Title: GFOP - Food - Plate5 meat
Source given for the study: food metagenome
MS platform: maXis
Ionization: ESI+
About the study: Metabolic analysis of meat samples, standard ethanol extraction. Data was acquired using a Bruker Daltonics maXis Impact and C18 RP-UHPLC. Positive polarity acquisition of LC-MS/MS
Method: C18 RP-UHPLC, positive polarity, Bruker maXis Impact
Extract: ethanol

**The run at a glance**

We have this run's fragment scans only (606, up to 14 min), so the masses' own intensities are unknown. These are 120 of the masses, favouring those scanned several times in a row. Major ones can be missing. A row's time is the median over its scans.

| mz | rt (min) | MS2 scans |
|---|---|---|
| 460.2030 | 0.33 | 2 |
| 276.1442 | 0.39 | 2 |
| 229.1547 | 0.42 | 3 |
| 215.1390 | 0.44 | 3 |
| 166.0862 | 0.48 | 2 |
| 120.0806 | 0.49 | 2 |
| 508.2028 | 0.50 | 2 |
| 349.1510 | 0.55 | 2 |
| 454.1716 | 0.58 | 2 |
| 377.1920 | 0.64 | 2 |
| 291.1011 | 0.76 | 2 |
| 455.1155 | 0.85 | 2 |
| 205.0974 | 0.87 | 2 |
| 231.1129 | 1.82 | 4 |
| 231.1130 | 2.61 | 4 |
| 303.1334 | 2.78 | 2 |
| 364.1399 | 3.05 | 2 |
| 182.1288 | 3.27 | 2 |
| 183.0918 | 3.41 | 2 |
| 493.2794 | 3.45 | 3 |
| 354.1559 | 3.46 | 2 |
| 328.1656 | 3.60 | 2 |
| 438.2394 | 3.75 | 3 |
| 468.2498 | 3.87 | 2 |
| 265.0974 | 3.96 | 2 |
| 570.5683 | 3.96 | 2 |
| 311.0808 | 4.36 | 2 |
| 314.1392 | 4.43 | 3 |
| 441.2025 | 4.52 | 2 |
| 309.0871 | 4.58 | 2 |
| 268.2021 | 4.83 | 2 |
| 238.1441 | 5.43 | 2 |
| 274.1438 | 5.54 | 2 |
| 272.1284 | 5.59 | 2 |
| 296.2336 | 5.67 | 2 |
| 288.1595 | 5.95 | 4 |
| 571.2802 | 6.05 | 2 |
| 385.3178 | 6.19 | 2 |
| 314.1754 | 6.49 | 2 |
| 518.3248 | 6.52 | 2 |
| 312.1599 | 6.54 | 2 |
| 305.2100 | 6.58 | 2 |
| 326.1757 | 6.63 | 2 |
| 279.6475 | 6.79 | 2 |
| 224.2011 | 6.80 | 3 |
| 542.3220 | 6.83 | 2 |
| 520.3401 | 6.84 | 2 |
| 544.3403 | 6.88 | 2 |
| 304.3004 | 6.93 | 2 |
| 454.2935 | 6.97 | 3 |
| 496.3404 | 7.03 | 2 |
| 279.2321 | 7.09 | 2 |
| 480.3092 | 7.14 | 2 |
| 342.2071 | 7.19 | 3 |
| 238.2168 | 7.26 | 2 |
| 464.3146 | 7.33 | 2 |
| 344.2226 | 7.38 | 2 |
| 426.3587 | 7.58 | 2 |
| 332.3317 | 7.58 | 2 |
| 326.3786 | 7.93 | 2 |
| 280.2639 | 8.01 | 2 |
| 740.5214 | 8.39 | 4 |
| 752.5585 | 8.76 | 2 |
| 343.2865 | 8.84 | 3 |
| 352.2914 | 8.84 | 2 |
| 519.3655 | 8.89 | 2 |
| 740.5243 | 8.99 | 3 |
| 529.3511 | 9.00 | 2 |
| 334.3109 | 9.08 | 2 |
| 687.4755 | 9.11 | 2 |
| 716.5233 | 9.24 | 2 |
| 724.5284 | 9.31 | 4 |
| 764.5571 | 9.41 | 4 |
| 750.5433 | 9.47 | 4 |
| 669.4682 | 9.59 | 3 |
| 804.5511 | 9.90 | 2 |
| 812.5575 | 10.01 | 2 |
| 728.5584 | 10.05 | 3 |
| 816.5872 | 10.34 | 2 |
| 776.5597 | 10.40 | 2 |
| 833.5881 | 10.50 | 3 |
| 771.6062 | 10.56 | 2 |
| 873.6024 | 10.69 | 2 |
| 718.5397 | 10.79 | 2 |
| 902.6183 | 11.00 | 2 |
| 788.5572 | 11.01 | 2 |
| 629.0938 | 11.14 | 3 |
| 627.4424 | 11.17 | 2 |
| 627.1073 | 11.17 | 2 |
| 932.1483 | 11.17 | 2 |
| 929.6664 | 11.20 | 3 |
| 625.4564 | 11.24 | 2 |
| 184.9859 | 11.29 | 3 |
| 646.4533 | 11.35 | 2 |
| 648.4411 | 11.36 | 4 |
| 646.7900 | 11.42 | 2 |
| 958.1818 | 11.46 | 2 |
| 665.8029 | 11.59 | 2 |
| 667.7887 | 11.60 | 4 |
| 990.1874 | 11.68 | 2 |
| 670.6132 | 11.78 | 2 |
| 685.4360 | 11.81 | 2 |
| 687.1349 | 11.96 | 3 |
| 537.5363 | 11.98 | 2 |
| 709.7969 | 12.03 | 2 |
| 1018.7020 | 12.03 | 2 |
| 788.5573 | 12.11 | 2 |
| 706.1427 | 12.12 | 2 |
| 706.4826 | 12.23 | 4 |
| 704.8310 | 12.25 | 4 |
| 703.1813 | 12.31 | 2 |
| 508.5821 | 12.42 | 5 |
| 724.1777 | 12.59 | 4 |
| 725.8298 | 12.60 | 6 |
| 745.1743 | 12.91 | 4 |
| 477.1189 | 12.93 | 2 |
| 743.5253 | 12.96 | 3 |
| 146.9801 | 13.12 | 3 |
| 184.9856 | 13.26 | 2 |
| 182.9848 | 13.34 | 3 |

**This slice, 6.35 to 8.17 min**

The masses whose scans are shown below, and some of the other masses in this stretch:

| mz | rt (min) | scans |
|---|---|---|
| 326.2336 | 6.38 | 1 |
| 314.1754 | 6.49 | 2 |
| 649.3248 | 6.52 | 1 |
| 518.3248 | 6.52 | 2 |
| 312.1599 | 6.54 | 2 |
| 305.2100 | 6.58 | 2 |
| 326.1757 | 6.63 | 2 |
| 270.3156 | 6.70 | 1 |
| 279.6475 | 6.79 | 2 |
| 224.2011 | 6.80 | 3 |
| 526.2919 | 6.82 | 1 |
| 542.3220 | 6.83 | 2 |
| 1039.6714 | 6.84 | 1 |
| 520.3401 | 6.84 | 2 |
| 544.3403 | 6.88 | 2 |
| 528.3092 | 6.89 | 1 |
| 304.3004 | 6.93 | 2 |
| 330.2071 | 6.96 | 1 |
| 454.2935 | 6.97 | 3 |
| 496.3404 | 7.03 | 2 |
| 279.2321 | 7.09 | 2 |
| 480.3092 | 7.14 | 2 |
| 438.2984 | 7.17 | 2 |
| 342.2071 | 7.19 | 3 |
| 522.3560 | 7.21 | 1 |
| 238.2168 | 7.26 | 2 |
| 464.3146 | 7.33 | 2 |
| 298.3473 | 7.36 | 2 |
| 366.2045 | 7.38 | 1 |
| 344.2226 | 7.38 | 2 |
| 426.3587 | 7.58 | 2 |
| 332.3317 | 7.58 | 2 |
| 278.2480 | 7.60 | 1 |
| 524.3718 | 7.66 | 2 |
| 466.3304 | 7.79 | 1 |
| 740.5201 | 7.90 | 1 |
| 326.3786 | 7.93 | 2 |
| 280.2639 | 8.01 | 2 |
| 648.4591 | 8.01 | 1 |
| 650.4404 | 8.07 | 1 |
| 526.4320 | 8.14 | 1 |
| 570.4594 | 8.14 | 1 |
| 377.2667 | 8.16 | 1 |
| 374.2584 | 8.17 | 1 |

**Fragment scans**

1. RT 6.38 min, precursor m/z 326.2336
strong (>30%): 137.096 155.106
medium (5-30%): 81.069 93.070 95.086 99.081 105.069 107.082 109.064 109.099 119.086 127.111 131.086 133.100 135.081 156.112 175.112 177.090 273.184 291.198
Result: Fragments with one fitting formula: 137.096 C9H13O+, 99.081 C6H11O+, 93.070 C7H9+, 81.069 C6H9+. Ranked ion formulas (unconfirmed): C18H32NO4+, score 0.41. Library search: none.

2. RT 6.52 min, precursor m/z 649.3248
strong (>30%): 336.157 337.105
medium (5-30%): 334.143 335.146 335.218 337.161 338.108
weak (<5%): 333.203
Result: Best ion formula, uncertain: C38H46N2NaO6+. (p = 0.83).
Fragment ions: 337.105: C18H18NaO5+; 336.157: C19H23NNaO3+; 334.143: C21H20NO3+

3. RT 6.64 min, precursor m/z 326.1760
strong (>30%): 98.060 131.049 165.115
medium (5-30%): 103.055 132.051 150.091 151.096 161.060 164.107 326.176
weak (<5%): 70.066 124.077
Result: [M+H]+ of C20H23NO3; best candidate, uncertain: O=C(C=CC=CCCC=Cc1ccc2c(c1)OCO2)N1CCCC1. (p = 0.70).
Fragment ions: 326.176: C20H24NO3+ precursor; 165.115: C10H15NO+•; 164.107: C10H14NO+; 161.060: C10H9O2+; 150.091: C9H12NO+; 131.049: C9H7O+; 103.055: C8H7+; 98.060: C5H8NO+; 70.066: C4H8N+
Chance of each structure for C20H23NO3 [M+H]+: O=C(C=CC=CCCC=Cc1ccc2c(c1)OCO2)N1CCCC1 (0.70); not listed (0.30)

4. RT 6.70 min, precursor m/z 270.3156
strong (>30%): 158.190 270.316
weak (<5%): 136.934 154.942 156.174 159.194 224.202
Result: Ion formula C18H40N+; adduct and structure open. This scan alone may not settle the call. (p = 0.93).
Fragment ions: 270.316: C18H40N+ precursor; 158.190: C10H24N+
Chance of each structure for C18H40N [M]+: Dimethyldioctylammonium, CCCCCCCC[N+](C)(C)CCCCCCCC (0.38); not listed (0.62)

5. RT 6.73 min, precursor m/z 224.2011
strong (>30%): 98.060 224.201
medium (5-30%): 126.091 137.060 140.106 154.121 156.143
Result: Probably FA 10:2 amide of isobutylamine, C14H25NO, as [M+H]+. This scan alone may not settle the call. (p = 0.70).
Fragment ions: 224.201: C14H26NO+ precursor; 140.106: C8H14NO+ loss of C6H12; 126.091: C7H12NO+ loss of C7H14; 98.060: C5H8NO+

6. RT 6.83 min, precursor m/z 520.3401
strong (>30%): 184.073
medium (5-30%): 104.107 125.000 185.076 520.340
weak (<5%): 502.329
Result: [M+H]+ of LPC 18:2, C26H50NO7P (rule-based lipid annotation).
Fragment ions: 520.340: C26H51NO7P+ precursor; 502.329: C26H49NO6P+ loss of H2O; 184.073: C5H15NO4P+; 125.000: C2H6O4P+; 104.107: C5H14NO+

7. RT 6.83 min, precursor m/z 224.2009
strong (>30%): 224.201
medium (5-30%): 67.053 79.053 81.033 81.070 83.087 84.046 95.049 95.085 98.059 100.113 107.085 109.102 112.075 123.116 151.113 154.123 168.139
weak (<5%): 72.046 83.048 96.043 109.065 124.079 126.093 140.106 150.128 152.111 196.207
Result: Probably FA 10:2 amide of isobutylamine, C14H25NO, as [M+H]+. (p = 0.76).
Fragment ions: 224.201: C14H26NO+ precursor; 154.123: C9H16NO+ loss of C5H10; 150.128: C10H16N+ loss of C4H10O; 140.106: C8H14NO+ loss of C6H12; 123.116: C9H15+; 112.075: C6H10NO+; 109.102: C8H13+; 109.065: C7H9O+; 107.085: C8H11+; 100.113: C6H14N+; 98.059: C5H8NO+; 95.085: C7H11+; 95.049: C6H7O+; 81.070: C6H9+; 81.033: C5H5O+; 67.053: C5H7+

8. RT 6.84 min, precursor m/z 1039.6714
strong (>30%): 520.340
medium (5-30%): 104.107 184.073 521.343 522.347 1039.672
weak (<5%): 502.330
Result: Elutes with scan 6, and together they fit one molecule, C26H50NO7P, as [M+H]+ there and [2M+H]+ here. That would make the ion C52H101N2O14P2+.

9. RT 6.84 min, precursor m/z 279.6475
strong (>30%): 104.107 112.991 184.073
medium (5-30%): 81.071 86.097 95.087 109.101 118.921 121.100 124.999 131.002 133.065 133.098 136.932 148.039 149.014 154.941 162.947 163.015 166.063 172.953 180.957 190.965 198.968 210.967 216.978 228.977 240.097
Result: No confident formula. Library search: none.

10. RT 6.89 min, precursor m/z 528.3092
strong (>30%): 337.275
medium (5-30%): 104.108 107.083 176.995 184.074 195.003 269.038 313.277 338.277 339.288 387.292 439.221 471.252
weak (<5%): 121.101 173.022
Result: Best ion formula, uncertain: C27H47NO7P+. (p = 0.80). Likely class: Glycerophospholipids. This scan alone may not settle the call.
Fragment ions: 471.252: C24H40O7P+ loss of C3H7N; 339.288: C21H39O3+; 337.275: C21H37O3+; 184.074: C5H15NO4P+; 176.995: C5H6O5P+; 173.022: C3H10O6P+; 121.101: C9H13+

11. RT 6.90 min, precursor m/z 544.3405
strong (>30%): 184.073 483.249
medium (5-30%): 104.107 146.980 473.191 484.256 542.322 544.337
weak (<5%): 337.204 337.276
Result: A weak lead: LPC 20:4, C28H50NO7P, [M+H]+. (p = 0.61).
Fragment ions: 544.337: C28H51NO7P+ precursor; 184.073: C5H15NO4P+; 104.107: C5H14NO+

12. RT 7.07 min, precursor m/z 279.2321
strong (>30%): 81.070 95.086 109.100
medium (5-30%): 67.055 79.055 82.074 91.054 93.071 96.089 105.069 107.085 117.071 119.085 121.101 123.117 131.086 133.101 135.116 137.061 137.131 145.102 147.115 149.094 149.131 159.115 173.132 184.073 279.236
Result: Ion formula C18H31O2+; adduct and structure open. This scan alone may not settle the call. (p = 0.98).
Fragment ions: 145.102: C11H13+; 133.101: C10H13+; 131.086: C10H11+; 123.117: C9H15+; 121.101: C9H13+; 119.085: C9H11+; 109.100: C8H13+; 107.085: C8H11+; 95.086: C7H11+; 91.054: C7H7+; 81.070: C6H9+; 79.055: C6H7+

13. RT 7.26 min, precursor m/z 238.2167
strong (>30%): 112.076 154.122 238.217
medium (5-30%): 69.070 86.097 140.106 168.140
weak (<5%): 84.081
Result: A weak lead: FA 10:1 amide of piperidine, C15H27NO, [M+H]+. (p = 0.72).
Fragment ions: 238.217: C15H28NO+ precursor; 154.122: C9H16NO+ loss of C6H12; 112.076: C6H10NO+; 86.097: C5H12N+; 84.081: C5H10N+; 69.070: C5H9+

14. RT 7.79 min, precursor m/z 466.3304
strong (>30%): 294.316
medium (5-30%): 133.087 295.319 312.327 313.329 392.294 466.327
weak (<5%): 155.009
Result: Likely formula C23H48NO6P ([M+H]+, ion C23H49NO6P+). (p = 0.98). Likely class: Glycerophospholipids.
Fragment ions: 466.327: C23H49NO6P+ precursor; 392.294: C20H43NO4P+ loss of C3H6O2; 312.327: C20H42NO+; 294.316: C20H40N+
Chance of each structure for C23H48NO6P [M+H]+: CCCCCCCCC=CCCCCCCCCNCCOP(=O)(O)OCC(O)CO (in silico) (0.09); not listed (0.91)

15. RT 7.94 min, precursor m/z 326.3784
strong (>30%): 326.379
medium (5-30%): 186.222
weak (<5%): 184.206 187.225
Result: Didecyl-dimethylammonium, CCCCCCCCCC[N+](C)(C)CCCCCCCCCC or a close isomer (C22H48N, [M]+). (p = 0.96). Likely class: Organonitrogen compounds.
Fragment ions: 326.379: C22H48N+ precursor; 186.222: C12H28N+; 184.206: C12H26N+

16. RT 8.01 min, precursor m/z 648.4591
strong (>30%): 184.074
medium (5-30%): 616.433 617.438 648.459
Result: Lipid: PC 26:1 (C34H66NO8P, [M+H]+).
Fragment ions: 648.459: C34H67NO8P+ precursor; 616.433: C33H63NO7P+ loss of CH4O; 184.074: C5H15NO4P+

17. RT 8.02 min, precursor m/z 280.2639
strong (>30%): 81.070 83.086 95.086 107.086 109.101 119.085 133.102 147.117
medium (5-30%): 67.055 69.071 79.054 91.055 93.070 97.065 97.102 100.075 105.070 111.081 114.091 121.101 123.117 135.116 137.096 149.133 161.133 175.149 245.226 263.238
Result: A weak lead: FA 18:2 amide, C18H33NO, [M+H]+. (p = 0.65).
Fragment ions: 263.238: C18H31O+ loss of NH3; 245.226: C18H29+ loss of H2O + NH3; 149.133: C11H17+; 147.117: C11H15+; 137.096: C9H13O+; 135.116: C10H15+; 133.102: C10H13+; 123.117: C9H15+; 121.101: C9H13+; 119.085: C9H11+; 114.091: C6H12NO+; 111.081: C7H11O+; 109.101: C8H13+; 107.086: C8H11+; 105.070: C8H9+; 100.075: C5H10NO+; 97.102: C7H13+; 97.065: C6H9O+; 95.086: C7H11+; 93.070: C7H9+; 91.055: C7H7+; 83.086: C6H11+; 81.070: C6H9+; 79.054: C6H7+; 69.071: C5H9+

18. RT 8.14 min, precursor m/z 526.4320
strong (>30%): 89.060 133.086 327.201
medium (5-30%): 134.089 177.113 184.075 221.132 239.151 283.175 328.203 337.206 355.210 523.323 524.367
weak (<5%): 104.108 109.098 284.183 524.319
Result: Likely formula C27H56O8 ([M+NH4]+, ion C27H60NO8+). (p = 0.95). Likely class: Organooxygen compounds.
Fragment ions: 327.201: C14H31O8+; 283.175: C12H27O7+
Chance of each structure for C27H56O8 [M+NH4]+: CCCCCCCCCCCCCOCCOCCOCCOCCOCCOCCOCCO (0.19); CCCCCCCCCCCC(C)OCCOCCOCCOCCOCCOCCOCCO (in silico) (0.10); not listed (0.71)

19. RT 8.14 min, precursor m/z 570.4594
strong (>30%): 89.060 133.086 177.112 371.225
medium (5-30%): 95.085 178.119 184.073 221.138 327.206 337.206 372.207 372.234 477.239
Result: Likely formula C29H60O9 ([M+NH4]+, ion C29H64NO9+). (p = 0.93). Likely class: Organooxygen compounds.
Fragment ions: 221.138: C10H21O5+; 177.112: C8H17O4+; 133.086: C6H13O3+; 95.085: C7H11+; 89.060: C4H9O2+
Chance of each structure for C29H60O9 [M+NH4]+: CCCCCCCCCCCC(C)OCCOCCOCCOCCOCCOCCOCCOCCO (0.26); CCCCCCCCCCCCCOCCOCCOCCOCCOCCOCCOCCOCCO (0.14); CCCCCCCCCCC(CC)OCCOCCOCCOCCOCCOCCOCCOCCO (in silico) (0.04); CCCCCCC(CCCCCC)OCCOCCOCCOCCOCCOCCOCCOCCO (in silico) (0.03); not listed (0.53)

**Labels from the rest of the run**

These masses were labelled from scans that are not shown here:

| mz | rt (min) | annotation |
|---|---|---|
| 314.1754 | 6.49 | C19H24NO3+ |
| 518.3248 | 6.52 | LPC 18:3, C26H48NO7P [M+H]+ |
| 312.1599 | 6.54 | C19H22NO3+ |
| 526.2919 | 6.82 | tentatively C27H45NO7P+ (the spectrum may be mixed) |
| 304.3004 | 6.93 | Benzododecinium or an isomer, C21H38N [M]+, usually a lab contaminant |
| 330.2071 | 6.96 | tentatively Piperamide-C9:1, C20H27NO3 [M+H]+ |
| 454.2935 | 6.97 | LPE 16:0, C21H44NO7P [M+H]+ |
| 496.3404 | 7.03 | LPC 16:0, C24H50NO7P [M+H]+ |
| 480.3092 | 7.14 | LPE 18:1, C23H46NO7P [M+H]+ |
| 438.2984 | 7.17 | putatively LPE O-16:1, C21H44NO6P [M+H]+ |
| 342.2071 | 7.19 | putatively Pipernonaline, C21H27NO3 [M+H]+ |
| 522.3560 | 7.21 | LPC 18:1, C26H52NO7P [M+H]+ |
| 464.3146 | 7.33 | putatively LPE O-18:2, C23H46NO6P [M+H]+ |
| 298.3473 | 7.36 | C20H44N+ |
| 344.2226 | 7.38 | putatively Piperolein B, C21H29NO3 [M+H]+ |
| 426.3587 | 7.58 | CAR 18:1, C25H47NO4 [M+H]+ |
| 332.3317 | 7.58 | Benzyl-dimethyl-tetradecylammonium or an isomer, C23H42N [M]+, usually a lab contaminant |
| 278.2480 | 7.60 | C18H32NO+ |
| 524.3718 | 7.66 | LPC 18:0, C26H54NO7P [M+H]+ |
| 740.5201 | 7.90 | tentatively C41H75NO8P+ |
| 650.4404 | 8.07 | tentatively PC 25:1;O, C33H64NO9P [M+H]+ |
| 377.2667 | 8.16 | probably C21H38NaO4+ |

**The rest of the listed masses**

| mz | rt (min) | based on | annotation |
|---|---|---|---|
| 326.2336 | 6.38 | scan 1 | unknown |
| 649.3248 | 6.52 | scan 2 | tentatively C38H46N2NaO6+ |
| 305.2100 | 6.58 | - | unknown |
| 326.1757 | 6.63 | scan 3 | tentatively O=C(C=CC=CCCC=Cc1ccc2c(c1)OCO2)N1CCCC1, C20H23NO3 [M+H]+ |
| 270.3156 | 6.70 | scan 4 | probably C18H40N+ |
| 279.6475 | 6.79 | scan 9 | unknown |
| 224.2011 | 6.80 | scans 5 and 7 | likely FA 10:2 amide of isobutylamine, C14H25NO [M+H]+ |
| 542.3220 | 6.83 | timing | probably [M+Na]+ of the molecule that gives 520.3401 (LPC 18:2) |
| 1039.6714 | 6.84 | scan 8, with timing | probably [2M+H]+ of the molecule that gives 520.3401 (LPC 18:2) |
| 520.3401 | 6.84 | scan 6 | LPC 18:2, C26H50NO7P [M+H]+ |
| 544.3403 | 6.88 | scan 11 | tentatively LPC 20:4, C28H50NO7P [M+H]+ |
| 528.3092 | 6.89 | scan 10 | tentatively C27H47NO7P+ |
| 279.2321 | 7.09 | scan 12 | probably C18H31O2+ |
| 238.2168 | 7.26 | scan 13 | tentatively FA 10:1 amide of piperidine, C15H27NO [M+H]+ |
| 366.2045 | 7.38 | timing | probably [M+Na]+ of the molecule that gives 344.2226 (putatively Piperolein B) |
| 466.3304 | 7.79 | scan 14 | probably C23H48NO6P [M+H]+ |
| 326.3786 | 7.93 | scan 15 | Didecyl-dimethylammonium or an isomer, C22H48N [M]+, usually a lab contaminant |
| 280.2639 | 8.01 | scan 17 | tentatively FA 18:2 amide, C18H33NO [M+H]+ |
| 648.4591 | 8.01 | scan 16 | PC 26:1, C34H66NO8P [M+H]+ |
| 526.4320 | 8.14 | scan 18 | probably C27H56O8 [M+NH4]+ |
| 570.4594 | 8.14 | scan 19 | probably C29H60O9 [M+NH4]+ |
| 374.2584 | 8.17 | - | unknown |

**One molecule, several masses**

- At 6.84 min, 3 masses probably come from one molecule, LPC 18:2 (C26H50NO7P): 520.3401 [M+H]+, 542.3220 [M+Na]+ and 1039.6714 [2M+H]+.
- At 7.38 min, 2 masses probably come from one molecule, putatively Piperolein B (C21H29NO3): 344.2226 [M+H]+ and 366.2045 [M+Na]+.